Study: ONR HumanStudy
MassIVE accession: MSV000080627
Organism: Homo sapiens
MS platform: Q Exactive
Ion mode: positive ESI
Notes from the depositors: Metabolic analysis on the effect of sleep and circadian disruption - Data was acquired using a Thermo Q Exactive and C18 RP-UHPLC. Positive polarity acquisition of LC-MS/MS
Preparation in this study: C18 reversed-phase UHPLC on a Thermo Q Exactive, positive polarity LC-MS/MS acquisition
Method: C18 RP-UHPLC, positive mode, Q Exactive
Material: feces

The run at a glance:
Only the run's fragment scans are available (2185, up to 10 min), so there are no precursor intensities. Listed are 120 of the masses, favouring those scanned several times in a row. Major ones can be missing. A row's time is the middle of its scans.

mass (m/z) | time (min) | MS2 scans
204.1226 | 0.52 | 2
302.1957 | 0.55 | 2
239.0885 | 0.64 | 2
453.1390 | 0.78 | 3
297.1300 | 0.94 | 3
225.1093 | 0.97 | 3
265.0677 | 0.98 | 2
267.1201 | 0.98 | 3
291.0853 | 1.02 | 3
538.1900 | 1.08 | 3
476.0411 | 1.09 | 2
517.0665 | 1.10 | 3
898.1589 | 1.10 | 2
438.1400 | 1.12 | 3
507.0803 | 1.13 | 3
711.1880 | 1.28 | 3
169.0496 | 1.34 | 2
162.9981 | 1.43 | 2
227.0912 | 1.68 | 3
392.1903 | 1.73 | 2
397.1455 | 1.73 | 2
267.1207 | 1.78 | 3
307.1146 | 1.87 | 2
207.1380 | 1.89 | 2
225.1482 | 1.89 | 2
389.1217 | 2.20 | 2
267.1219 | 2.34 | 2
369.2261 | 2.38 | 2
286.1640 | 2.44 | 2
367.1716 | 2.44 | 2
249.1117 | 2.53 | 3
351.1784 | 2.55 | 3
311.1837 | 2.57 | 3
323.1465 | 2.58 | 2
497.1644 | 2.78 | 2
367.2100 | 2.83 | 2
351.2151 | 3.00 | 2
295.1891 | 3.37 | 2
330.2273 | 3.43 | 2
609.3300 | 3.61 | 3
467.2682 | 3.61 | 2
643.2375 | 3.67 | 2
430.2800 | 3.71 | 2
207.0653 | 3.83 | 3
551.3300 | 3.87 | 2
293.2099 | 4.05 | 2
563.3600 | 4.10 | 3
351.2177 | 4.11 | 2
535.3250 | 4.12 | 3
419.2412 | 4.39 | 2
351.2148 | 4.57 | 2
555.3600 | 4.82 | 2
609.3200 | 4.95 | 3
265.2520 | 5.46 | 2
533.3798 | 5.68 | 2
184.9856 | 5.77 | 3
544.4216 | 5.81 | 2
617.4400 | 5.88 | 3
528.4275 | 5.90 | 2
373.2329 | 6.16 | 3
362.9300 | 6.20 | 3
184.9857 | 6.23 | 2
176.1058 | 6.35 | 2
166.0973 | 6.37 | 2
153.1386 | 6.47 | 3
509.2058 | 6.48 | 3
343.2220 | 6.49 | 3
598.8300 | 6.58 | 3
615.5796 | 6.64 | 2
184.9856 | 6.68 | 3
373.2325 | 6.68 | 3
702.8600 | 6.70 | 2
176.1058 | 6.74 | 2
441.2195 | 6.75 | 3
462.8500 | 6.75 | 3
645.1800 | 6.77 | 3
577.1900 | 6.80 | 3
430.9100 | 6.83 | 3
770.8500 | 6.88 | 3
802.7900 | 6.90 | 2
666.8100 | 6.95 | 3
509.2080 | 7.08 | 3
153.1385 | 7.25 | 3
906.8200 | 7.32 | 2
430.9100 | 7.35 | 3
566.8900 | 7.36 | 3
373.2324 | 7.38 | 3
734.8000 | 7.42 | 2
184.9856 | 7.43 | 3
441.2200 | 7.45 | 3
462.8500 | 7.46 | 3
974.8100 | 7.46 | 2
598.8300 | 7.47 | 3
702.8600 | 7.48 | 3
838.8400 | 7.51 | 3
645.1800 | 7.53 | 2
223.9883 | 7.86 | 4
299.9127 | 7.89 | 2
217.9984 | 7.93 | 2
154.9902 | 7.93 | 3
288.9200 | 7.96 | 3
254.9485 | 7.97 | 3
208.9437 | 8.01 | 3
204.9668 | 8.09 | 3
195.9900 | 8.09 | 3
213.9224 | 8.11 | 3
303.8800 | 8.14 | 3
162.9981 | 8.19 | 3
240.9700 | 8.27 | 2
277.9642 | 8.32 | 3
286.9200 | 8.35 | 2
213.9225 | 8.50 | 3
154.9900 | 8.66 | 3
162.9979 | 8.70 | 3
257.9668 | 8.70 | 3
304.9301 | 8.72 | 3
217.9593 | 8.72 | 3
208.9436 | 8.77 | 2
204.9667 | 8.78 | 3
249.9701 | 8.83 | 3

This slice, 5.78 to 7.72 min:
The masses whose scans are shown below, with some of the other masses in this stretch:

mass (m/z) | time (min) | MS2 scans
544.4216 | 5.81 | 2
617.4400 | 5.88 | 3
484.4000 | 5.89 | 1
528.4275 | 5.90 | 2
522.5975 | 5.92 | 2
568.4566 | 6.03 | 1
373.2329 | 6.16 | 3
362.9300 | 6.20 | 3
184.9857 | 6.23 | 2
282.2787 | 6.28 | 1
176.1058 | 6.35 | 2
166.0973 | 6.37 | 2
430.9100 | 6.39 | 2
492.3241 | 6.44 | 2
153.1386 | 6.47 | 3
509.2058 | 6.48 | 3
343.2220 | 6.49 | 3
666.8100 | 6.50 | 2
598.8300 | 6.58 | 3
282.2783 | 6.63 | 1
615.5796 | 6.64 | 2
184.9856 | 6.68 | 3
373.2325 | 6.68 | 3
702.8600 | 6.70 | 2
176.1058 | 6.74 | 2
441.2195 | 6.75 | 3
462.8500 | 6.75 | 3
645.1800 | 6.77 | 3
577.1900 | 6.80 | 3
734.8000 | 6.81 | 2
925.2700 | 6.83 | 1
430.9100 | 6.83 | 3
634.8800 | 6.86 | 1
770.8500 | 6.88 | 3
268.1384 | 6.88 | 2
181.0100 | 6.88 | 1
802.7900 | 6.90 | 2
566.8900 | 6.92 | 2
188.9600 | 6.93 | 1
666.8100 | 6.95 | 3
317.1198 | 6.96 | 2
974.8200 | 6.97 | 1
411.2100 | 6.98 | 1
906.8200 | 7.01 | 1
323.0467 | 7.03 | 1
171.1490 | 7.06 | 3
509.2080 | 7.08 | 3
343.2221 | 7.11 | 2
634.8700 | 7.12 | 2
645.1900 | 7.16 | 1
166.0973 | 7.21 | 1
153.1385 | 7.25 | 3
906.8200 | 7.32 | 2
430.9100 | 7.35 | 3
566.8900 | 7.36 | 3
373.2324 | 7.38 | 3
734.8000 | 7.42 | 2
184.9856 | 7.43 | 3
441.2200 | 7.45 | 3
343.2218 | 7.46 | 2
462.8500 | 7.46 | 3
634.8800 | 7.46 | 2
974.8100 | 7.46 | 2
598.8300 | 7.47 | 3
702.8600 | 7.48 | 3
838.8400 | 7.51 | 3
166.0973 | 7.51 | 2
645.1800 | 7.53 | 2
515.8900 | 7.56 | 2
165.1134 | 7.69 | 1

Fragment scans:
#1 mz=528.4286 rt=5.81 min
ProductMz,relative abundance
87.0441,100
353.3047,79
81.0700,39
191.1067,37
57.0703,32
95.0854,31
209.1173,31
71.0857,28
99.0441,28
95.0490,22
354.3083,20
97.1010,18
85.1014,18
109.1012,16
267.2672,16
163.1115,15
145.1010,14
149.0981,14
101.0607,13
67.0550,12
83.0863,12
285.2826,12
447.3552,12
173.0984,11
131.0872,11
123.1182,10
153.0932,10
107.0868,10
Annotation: Assigned product ions: 353.3047 C22H41O3+, 191.1067 C12H15O2+, 87.0441 C4H7O2+, 81.0700 C6H9+. C30H58NO6+; most likely C30H54O6 as [M+NH4]+. No structure assigned.

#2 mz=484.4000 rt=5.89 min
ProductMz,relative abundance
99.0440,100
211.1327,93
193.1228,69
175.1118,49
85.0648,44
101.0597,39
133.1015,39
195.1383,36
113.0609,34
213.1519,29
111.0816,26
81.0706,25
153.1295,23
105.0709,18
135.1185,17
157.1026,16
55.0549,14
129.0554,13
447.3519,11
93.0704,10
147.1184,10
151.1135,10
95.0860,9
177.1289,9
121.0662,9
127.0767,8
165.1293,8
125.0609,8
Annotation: Assigned ions: 211.1327 C12H19O3+, 193.1228 C12H17O2+, 175.1118 C12H15O+, 99.0440 C5H7O2+. The ion is C28H54NO5+.

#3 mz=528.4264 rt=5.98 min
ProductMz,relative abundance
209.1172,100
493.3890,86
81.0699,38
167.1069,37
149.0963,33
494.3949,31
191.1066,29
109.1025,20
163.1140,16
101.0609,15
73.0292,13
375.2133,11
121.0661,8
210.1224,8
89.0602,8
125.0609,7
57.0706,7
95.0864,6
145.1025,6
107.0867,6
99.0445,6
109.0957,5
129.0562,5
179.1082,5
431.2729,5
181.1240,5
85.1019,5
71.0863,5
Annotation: Assigned product ions: 493.3890 C30H53O5+, 209.1172 C12H17O3+, 191.1066 C12H15O2+, 167.1069 C10H15O2+, 149.0963 C10H13O+, 81.0699 C6H9+. C30H58NO6+; most likely C30H54O6 as [M+NH4]+. No structure assigned.

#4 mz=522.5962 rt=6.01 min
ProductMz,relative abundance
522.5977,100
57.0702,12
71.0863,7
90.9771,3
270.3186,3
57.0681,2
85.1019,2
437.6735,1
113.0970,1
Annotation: Fragment formulas: 85.1019 C6H13+, 71.0863 C5H11+, 57.0702 C4H9+. The ion is C36H76N+. Likely class: Organonitrogen compounds.

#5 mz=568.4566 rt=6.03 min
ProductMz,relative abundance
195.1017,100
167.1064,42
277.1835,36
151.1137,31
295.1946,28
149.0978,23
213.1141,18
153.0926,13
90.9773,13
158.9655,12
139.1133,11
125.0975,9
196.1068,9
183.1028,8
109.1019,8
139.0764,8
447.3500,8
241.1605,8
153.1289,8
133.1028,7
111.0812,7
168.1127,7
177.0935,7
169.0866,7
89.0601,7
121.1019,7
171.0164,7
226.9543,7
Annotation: Peaks explained: 195.1017 C11H15O3+, 167.1064 C10H15O2+. The ion is C33H62NO6+.

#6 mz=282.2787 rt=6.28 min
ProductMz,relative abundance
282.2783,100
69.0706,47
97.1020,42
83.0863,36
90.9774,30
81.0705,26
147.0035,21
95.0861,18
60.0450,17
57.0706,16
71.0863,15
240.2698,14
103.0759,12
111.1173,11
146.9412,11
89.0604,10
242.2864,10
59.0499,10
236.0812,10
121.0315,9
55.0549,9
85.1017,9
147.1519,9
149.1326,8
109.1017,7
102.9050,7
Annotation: Assigned ions: 97.1020 C7H13+, 69.0706 C5H9+. The ion is C18H36NO+.
Possible structures (probability):
- CCCCCCC=CCCCCCCCCNC(C)=O as [M+H]+ (in silico) 0.13
- N-[(2S,3R)-3-hydroxyhexadecan-2-yl]acetamide, CCCCCCCCCCCCCC(O)C(C)NC(C)=O as [M+H-H2O]+ 0.08
- none of these 0.79

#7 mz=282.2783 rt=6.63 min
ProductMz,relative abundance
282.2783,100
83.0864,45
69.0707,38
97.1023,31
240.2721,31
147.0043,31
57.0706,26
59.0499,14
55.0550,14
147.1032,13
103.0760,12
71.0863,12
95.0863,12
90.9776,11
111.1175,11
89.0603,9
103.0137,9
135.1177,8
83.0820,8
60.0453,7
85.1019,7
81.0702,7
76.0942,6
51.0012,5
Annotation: Assigned product ions: 97.1023 C7H13+, 83.0864 C6H11+, 69.0707 C5H9+. The ion is C18H36NO+.

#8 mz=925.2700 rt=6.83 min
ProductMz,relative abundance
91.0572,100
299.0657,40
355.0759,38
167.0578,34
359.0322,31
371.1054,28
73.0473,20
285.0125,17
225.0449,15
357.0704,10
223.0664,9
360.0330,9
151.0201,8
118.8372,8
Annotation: Reads as siloxane background ion.

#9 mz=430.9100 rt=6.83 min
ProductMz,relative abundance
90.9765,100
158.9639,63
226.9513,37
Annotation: Reads as salt cluster ion.

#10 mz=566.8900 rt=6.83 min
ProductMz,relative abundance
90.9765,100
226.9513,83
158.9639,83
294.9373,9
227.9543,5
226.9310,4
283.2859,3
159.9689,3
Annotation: Reads as salt cluster ion.

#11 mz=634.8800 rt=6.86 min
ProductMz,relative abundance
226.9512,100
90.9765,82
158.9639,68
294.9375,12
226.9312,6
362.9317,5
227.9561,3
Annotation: Reads as salt cluster ion.

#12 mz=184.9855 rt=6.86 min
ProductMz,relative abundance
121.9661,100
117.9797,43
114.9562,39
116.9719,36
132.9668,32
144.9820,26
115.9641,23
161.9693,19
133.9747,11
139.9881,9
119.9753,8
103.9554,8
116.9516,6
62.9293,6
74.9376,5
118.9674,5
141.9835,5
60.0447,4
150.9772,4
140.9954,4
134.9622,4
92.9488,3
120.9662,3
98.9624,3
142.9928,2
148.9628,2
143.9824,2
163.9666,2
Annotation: Reads as inorganic or metal-containing ion.

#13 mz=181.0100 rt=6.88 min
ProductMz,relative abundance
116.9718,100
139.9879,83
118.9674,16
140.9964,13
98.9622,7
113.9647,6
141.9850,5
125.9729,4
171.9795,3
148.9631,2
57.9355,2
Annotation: Reads as inorganic or metal-containing ion. A better scan would help confirm this.

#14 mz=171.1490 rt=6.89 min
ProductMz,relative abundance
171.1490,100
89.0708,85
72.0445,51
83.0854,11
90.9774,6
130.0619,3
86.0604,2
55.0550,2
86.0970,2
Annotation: Assigned product ions: 89.0708 C3H9N2O+, 83.0854 C6H11+, 72.0445 C3H6NO+. C9H19N2O+; most likely C9H18N2O as [M+H]+. No structure assigned.
Possible structures for C9H18N2O [M+H]+ (probability):
- 3-Cyclohexyl-1,1-dimethylurea, CN(C)C(=O)NC1CCCCC1 0.28
- none of these 0.72

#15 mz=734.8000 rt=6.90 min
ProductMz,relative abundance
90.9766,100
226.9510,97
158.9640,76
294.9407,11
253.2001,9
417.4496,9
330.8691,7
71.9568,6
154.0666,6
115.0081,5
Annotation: Likely salt cluster ion: C8H4O10Cl2F12Na6K+.

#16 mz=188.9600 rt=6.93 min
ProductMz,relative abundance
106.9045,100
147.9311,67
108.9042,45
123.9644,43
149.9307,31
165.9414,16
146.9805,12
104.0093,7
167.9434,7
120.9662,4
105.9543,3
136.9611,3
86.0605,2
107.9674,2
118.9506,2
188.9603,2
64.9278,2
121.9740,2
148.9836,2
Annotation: Reads as inorganic or metal-containing ion.

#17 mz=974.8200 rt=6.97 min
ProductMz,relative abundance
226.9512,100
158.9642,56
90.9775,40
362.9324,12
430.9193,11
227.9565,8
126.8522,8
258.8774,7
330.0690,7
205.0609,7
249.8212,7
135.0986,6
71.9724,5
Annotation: Reads as salt cluster ion.

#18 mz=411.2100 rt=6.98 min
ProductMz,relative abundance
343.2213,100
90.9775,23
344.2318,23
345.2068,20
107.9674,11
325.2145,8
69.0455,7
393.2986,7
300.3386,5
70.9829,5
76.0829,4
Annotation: Small ions: 69.0455 C3H5N2+. Candidate ion formulas, none certain: C19H28N6NaO3+, score 0.36.

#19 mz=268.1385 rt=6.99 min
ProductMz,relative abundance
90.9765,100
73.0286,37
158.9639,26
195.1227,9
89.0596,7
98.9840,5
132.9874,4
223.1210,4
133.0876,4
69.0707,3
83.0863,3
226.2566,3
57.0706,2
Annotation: Small ions: 89.0596 C4H9O2+, 73.0286 C3H5O2+.

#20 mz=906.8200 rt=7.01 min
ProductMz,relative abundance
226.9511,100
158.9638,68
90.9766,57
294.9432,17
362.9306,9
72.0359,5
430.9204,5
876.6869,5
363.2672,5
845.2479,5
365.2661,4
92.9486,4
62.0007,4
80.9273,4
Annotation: Reads as salt cluster ion. A better scan would help confirm this.

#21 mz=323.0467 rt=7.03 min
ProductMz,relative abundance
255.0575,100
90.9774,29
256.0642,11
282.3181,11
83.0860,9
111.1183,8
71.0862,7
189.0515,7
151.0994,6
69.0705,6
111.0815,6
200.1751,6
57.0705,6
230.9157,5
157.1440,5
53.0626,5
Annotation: Small ions: 111.0815 C7H11O+, 83.0860 C6H11+, 71.0862 C5H11+, 69.0705 C5H9+, 57.0705 C4H9+.

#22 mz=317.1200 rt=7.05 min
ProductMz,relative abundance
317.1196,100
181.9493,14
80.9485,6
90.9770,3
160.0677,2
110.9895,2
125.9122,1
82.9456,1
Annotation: Tentative composition C12H22NaO8+. This ion alone may not settle the call.

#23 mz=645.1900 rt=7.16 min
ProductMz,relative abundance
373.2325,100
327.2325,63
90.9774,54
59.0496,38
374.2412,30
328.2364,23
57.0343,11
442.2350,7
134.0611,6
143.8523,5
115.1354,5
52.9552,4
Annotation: Formula only (level 4): C32H31F3N2O7S, [M+H]+.

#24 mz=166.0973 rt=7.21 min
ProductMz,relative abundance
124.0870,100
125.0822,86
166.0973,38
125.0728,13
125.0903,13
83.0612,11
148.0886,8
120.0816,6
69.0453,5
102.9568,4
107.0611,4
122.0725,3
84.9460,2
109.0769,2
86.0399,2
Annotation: Assigned ions: 124.0870 C6H10N3+, 83.0612 C4H7N2+. C8H12N3O+; most likely C8H11N3O as [M+H]+. No structure assigned.
Possible structures for C8H11N3O [M+H]+ (probability):
- N-(2,5-dimethylpyrimidin-4-yl)acetamide, CC(=O)Nc1nc(C)ncc1C (in silico) 0.09
- CC(=O)Nc1cnc(C)nc1C (in silico) 0.04
- CC(=O)Nc1nc(C)cnc1C (in silico) 0.04
- none of these 0.83

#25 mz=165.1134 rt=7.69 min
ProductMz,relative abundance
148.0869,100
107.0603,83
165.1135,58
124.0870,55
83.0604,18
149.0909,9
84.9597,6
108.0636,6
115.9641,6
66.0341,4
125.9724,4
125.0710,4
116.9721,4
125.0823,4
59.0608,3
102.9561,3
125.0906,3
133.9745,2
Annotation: Assigned product ions: 148.0869 C8H10N3+, 124.0870 C6H10N3+, 107.0603 C6H7N2+, 83.0604 C4H7N2+. The ion is C8H13N4+.

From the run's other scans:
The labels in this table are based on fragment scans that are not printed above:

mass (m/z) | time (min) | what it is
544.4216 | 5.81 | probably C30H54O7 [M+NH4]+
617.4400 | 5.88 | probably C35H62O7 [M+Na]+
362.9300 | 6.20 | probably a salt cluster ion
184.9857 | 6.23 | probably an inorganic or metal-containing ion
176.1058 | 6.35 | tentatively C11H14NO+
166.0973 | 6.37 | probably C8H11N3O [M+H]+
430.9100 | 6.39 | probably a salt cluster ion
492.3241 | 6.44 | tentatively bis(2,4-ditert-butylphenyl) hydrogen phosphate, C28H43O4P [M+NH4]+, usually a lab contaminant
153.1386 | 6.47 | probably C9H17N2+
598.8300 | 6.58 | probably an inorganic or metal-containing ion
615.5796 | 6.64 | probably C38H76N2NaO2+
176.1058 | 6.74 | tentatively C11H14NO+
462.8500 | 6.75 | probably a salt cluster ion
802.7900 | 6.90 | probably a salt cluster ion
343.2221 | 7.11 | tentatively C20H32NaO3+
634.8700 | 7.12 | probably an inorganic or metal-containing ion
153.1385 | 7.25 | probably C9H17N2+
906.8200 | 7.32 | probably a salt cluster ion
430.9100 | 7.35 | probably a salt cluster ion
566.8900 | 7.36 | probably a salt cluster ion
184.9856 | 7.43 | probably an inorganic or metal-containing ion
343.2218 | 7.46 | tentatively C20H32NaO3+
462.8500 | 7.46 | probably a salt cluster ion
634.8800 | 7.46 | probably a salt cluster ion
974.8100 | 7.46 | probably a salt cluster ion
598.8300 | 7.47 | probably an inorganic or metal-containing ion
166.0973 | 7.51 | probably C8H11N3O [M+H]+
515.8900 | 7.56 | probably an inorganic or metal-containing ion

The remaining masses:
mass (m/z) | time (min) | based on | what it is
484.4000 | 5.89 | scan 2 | C28H54NO5+
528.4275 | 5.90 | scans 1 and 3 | probably C30H54O6 [M+NH4]+
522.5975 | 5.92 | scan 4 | C36H76N+
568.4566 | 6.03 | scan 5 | C33H62NO6+
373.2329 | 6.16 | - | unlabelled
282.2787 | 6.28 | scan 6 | C18H36NO+
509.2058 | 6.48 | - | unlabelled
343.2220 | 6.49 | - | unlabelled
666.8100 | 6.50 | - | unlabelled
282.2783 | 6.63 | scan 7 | C18H36NO+
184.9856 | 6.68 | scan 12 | probably an inorganic or metal-containing ion
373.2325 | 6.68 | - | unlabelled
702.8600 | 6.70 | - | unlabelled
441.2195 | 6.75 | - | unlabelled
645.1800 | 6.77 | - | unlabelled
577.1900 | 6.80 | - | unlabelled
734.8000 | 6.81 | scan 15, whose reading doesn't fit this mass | unlabelled
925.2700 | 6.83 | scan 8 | probably a siloxane background ion
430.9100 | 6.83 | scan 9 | probably a salt cluster ion
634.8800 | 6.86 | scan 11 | probably a salt cluster ion
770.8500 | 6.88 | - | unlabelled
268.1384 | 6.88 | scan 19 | unlabelled
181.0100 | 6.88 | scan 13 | probably an inorganic or metal-containing ion
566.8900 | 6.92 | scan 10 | probably a salt cluster ion
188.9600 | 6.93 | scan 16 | probably an inorganic or metal-containing ion
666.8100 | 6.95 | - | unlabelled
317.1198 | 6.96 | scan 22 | tentatively C12H22NaO8+
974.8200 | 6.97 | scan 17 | probably a salt cluster ion
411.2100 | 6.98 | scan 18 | unlabelled
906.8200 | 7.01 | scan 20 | probably a salt cluster ion
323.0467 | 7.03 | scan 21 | unlabelled
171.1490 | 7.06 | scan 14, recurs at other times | probably C9H18N2O [M+H]+ (perhaps background, or a peak's tail)
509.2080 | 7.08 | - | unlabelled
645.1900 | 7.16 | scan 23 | probably C32H31F3N2O7S [M+H]+
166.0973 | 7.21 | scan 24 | probably C8H11N3O [M+H]+
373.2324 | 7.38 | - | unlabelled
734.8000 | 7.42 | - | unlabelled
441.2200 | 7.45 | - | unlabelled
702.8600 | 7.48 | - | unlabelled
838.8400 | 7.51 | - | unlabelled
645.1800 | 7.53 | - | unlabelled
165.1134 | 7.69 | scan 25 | C8H13N4+